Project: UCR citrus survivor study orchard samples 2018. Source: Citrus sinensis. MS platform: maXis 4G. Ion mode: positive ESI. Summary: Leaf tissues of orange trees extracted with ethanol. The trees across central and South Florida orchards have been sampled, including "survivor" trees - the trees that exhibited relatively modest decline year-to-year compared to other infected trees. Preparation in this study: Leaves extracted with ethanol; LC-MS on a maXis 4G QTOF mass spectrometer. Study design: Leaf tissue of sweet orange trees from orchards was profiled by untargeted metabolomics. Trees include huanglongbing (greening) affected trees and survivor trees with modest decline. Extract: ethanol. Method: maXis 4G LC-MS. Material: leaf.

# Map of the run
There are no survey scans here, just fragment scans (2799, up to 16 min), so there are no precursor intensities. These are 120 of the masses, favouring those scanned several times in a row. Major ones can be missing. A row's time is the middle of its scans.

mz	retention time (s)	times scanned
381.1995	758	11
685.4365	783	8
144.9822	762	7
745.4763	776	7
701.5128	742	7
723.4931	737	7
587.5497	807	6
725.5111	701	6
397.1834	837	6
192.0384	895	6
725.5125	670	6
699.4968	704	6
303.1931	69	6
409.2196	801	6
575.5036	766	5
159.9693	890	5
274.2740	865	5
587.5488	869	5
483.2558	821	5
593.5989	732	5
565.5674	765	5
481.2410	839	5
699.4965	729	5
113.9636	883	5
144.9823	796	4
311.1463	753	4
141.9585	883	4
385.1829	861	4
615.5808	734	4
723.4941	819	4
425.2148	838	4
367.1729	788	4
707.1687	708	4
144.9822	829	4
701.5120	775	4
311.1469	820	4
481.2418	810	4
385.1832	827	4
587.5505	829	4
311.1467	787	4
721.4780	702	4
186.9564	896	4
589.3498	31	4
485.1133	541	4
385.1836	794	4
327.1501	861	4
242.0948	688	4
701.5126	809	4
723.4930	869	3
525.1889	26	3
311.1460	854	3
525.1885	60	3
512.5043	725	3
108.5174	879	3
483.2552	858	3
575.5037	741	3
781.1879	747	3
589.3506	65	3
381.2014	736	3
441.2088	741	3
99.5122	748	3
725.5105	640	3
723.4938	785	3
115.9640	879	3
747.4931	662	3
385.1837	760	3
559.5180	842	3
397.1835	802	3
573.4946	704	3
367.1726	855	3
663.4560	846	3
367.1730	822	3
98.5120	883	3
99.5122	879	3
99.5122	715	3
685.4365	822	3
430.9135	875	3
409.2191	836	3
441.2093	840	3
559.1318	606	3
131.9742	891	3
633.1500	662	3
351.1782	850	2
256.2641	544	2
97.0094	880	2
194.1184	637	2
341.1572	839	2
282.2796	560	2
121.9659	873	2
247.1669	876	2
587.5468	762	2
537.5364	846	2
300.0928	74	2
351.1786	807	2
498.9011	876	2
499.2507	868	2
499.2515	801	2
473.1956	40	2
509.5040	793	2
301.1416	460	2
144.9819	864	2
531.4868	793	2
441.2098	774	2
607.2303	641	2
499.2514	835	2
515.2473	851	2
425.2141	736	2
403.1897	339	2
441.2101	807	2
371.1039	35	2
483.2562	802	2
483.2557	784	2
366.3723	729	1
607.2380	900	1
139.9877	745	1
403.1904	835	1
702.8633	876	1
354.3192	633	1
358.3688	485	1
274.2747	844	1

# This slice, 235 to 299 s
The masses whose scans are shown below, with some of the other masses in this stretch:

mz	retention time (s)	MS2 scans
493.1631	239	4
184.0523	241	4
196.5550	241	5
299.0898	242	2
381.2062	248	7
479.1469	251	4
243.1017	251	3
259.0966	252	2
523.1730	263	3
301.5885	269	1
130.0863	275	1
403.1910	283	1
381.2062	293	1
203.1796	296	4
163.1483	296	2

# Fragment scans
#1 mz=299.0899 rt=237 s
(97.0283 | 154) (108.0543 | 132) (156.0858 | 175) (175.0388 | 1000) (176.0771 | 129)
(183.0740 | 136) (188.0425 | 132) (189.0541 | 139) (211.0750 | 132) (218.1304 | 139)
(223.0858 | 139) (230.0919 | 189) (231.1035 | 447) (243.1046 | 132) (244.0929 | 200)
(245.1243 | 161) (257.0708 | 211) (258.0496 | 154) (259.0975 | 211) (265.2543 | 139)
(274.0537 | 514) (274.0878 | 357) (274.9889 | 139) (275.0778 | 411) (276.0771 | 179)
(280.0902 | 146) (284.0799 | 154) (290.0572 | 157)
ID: Tentative composition C15H16NaO5+. This scan alone may not settle the call. Much of the strong signal is not assigned to this ion.

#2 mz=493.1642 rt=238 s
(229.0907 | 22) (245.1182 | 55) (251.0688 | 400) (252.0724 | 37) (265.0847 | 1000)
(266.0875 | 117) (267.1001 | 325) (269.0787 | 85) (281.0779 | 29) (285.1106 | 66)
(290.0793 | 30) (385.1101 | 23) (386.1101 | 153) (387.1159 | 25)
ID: C29H26NaO6+; most likely C29H26O6 as [M+Na]+. No structure assigned. Confidence 0.79.
Peak formulas, by exact mass: 285.1106 = C15H18NaO4+ | 269.0787 = C14H14NaO4+ | 267.1001 = C15H16NaO3+ | 251.0688 = C14H12NaO3+ | 245.1182 = C15H17O3+

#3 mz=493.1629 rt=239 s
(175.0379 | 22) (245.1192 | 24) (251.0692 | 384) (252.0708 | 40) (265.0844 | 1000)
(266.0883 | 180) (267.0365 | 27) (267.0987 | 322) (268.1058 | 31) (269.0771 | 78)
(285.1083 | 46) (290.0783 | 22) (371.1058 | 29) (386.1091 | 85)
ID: C29H26NaO6+; most likely C29H26O6 as [M+Na]+. No structure assigned. Confidence 0.79.
Peak formulas, by exact mass: 267.0987 = C15H16NaO3+ | 265.0844 = C15H14NaO3+

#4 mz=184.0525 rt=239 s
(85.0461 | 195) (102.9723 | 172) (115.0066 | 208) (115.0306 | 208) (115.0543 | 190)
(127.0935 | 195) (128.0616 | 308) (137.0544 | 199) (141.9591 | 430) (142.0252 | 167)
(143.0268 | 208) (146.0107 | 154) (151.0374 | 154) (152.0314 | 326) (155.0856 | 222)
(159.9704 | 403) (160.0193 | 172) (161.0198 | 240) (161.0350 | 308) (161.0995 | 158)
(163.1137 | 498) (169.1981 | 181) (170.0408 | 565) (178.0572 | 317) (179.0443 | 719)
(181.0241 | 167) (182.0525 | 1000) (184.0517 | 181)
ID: Fragments with one fitting formula: 115.0543 C9H7+. Formula: undetermined. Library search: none.

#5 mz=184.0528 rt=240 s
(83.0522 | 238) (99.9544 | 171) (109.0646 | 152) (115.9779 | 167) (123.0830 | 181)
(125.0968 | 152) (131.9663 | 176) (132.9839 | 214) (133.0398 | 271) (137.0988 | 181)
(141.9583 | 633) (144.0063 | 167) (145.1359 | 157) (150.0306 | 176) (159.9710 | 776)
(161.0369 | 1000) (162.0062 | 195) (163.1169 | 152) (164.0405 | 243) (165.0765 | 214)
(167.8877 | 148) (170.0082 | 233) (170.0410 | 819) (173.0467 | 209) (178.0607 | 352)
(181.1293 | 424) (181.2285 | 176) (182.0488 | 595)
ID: Formula: undetermined. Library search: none.

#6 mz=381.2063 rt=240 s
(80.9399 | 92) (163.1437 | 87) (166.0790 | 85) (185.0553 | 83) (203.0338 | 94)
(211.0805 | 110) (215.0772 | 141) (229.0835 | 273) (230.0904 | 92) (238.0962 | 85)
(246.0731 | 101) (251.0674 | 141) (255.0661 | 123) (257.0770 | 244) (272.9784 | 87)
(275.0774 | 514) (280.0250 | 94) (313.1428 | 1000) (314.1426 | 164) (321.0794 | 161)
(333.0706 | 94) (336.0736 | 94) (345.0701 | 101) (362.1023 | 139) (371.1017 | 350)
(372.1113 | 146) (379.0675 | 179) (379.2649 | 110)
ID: Tentative composition C24H29O4+. Much of the strong signal is not assigned to this ion.

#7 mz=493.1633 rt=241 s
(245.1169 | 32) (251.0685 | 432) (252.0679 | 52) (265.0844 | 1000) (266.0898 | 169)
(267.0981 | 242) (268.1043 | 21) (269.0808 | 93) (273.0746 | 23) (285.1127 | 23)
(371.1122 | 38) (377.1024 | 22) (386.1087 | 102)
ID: C29H26NaO6+; most likely C29H26O6 as [M+Na]+. No structure assigned. Confidence 0.80.
Peak formulas, by exact mass: 269.0808 = C16H13O4+ | 267.0981 = C15H16NaO3+ | 265.0844 = C15H14NaO3+ | 251.0685 = C14H12NaO3+

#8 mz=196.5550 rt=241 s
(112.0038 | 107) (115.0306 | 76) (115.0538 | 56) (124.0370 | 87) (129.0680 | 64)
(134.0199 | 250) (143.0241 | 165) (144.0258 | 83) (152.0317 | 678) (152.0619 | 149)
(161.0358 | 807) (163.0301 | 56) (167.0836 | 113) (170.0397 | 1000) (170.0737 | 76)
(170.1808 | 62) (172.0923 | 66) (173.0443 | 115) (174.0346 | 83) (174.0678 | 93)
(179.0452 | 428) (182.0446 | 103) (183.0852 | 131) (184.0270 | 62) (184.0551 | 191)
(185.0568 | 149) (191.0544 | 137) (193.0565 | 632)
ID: Formula: undetermined. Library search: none.

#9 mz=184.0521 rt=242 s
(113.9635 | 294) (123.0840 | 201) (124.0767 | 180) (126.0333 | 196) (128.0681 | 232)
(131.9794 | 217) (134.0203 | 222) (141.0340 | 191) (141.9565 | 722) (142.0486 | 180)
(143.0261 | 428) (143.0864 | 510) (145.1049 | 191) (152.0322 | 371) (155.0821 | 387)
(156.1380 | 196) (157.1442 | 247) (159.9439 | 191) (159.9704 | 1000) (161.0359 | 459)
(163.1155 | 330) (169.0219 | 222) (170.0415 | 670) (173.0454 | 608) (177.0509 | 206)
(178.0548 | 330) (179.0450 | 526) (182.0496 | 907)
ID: Formula: undetermined. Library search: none.

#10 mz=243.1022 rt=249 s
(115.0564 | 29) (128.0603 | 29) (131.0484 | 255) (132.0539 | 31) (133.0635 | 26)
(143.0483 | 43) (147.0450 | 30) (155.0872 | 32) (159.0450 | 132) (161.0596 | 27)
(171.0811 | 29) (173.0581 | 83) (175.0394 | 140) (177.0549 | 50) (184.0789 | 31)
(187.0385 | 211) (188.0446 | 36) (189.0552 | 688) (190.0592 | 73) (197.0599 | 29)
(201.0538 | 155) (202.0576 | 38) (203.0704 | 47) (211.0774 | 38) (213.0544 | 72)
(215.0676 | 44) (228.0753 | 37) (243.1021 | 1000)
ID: Composition C15H15O3+; not identified further. Confidence 1.00.
Peak formulas, by exact mass: 243.1021 = C15H15O3+ (precursor) | 213.0544 = C13H9O3+ (loss of C2H6) | 203.0704 = C12H11O3+ (loss of C3H4) | 201.0538 = C12H9O3+ (loss of C3H6) | 197.0599 = C13H9O2+ (loss of C2H6O) | 189.0552 = C11H9O3+ (loss of C4H6) | 187.0385 = C11H7O3+ (loss of C4H8) | 177.0549 = C10H9O3+ (loss of C5H6) | 175.0394 = C10H7O3+ (loss of C5H8) | 171.0811 = C12H11O+ (loss of C3H4O2) | 159.0450 = C10H7O2+ (loss of C5H8O) | 147.0450 = C9H7O2+ (loss of C6H8O) | 143.0483 = C10H7O+ | 131.0484 = C9H7O+

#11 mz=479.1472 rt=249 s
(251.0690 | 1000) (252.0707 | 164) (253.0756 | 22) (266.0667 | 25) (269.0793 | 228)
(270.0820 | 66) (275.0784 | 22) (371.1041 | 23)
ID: Composition C28H24NaO6+; not identified further. Confidence 0.99.
Peak formulas, by exact mass: 269.0793 = C14H14NaO4+ | 251.0690 = C14H12NaO3+

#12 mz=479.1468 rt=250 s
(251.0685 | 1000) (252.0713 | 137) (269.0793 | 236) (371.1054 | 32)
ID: Composition C28H24NaO6+; not identified further. Confidence 0.99.
Peak formulas, by exact mass: 269.0793 = C14H14NaO4+ | 251.0685 = C14H12NaO3+

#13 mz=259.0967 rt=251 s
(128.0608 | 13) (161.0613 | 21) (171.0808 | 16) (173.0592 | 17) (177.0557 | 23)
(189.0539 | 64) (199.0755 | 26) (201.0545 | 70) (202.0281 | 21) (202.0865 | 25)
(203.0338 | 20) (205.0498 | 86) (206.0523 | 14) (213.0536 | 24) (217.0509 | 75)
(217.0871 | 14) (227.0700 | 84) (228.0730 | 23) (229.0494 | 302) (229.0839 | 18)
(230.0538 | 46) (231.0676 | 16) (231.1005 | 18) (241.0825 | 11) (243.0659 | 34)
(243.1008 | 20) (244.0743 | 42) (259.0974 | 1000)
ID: Composition C15H15O4+; not identified further. Confidence 1.00. Likely class: Coumarins and derivatives.
Peak formulas, by exact mass: 259.0974 = C15H15O4+ (precursor) | 244.0743 = C14H12O4+• | 243.0659 = C14H11O4+ (loss of CH4) | 231.1005 = C14H15O3+ (loss of CO) | 229.0494 = C13H9O4+ (loss of C2H6) | 227.0700 = C14H11O3+ (loss of CH4O) | 217.0871 = C13H13O3+ (loss of C2H2O) | 213.0536 = C13H9O3+ (loss of C2H6O) | 205.0498 = C11H9O4+ (loss of C4H6) | 203.0338 = C11H7O4+ (loss of C4H8) | 201.0545 = C12H9O3+ (loss of C3H6O) | 199.0755 = C13H11O2+ (loss of C2H4O2) | 189.0539 = C11H9O3+ (loss of C4H6O) | 177.0557 = C10H9O3+ (loss of C5H6O) | 173.0592 = C11H9O2+ (loss of C4H6O2) | 171.0808 = C12H11O+ (loss of C3H4O3)

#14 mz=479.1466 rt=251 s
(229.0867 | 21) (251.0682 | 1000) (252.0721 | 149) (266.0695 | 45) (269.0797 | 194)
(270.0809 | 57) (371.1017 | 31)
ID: Composition C28H24NaO6+; not identified further. Confidence 0.99. Likely class: Coumarins and derivatives.
Peak formulas, by exact mass: 251.0682 = C14H12NaO3+

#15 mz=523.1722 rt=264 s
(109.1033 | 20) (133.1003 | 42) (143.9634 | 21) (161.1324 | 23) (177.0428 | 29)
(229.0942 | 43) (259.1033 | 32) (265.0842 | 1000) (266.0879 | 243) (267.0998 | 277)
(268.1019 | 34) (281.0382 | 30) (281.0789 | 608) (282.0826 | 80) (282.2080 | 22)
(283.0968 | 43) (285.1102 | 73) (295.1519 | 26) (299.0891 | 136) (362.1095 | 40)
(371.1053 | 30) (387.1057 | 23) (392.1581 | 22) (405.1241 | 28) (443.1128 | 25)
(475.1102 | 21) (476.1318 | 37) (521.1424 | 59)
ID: Candidate ion formulas, none certain: C22H32N2NaO9S+, score 0.14. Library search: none.

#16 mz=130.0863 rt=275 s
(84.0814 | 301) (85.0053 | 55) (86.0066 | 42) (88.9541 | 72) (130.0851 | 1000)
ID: C6H12NO2+; most likely C6H11NO2 as [M+H]+. No structure assigned. Confidence 0.97. Likely class: Carboxylic acids and derivatives.
Peak formulas, by exact mass: 130.0851 = C6H12NO2+ (precursor) | 84.0814 = C5H10N+ (loss of CH2O2)

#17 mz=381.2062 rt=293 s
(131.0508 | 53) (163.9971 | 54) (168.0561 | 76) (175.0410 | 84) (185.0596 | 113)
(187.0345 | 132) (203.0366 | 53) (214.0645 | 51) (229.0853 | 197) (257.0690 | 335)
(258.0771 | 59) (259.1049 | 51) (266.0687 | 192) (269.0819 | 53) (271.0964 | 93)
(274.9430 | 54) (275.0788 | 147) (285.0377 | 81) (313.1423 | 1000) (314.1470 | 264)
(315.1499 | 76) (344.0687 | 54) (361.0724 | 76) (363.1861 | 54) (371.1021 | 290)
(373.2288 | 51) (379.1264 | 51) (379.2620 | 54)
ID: Tentative composition C24H29O4+.

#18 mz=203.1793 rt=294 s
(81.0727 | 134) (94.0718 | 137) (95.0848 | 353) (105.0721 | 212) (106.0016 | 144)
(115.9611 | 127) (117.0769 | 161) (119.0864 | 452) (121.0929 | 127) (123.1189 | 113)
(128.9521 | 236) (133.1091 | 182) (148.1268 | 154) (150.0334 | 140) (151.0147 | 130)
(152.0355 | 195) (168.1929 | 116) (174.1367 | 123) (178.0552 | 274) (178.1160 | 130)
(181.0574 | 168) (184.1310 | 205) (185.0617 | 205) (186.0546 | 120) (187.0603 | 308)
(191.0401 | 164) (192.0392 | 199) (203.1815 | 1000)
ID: Fragments with one fitting formula: 119.0864 C9H11+, 95.0848 C7H11+. Formula: undetermined. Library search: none.

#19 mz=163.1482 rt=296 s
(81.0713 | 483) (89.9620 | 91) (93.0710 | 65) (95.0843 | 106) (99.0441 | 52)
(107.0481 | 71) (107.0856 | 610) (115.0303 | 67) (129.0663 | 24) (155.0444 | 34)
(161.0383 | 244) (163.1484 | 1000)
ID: Composition C12H19+; not identified further. This scan alone may not settle the call.

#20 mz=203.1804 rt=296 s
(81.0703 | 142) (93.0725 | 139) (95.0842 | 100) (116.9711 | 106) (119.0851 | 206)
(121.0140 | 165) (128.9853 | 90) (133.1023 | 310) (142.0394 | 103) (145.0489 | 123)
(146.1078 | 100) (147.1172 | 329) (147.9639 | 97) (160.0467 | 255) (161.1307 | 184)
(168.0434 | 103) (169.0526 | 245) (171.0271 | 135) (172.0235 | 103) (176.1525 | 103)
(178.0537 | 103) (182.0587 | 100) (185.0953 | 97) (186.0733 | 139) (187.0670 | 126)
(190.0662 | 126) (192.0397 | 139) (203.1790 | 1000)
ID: Composition C15H23+; not identified further. This scan alone may not settle the call. Much of the strong signal is not assigned to this ion.

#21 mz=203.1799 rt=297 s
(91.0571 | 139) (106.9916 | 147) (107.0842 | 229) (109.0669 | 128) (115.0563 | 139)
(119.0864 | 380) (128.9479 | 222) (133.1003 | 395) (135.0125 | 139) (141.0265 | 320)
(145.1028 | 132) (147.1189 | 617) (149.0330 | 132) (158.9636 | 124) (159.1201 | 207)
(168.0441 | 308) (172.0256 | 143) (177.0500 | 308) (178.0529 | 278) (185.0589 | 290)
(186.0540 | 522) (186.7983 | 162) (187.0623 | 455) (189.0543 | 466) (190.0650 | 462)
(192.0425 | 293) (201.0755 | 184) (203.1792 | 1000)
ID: Composition C15H23+; not identified further. This scan alone may not settle the call. Much of the strong signal is not assigned to this ion.

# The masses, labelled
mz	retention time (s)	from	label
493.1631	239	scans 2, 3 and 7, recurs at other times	probably C29H26O6 [M+Na]+ (perhaps background, or a peak's tail)
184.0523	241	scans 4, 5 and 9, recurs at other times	not assigned (perhaps background, or a peak's tail)
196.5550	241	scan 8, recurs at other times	not assigned (perhaps background, or a peak's tail)
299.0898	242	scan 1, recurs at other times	tentatively C15H16NaO5+ (the spectrum may be mixed) (perhaps background, or a peak's tail)
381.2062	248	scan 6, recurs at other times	tentatively C24H29O4+ (the spectrum may be mixed) (perhaps background, or a peak's tail)
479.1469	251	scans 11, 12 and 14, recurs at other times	C28H24NaO6+ (perhaps background, or a peak's tail)
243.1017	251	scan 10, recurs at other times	C15H15O3+ (perhaps background, or a peak's tail)
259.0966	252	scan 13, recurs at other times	C15H15O4+ (perhaps background, or a peak's tail)
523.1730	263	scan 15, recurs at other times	not assigned (perhaps background, or a peak's tail)
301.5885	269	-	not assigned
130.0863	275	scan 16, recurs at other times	probably C6H11NO2 [M+H]+ (perhaps background, or a peak's tail)
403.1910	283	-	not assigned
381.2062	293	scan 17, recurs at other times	tentatively C24H29O4+ (perhaps background, or a peak's tail)
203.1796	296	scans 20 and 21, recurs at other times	probably C15H23+ (the spectrum may be mixed) (perhaps background, or a peak's tail)
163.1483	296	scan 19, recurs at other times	probably C12H19+ (perhaps background, or a peak's tail)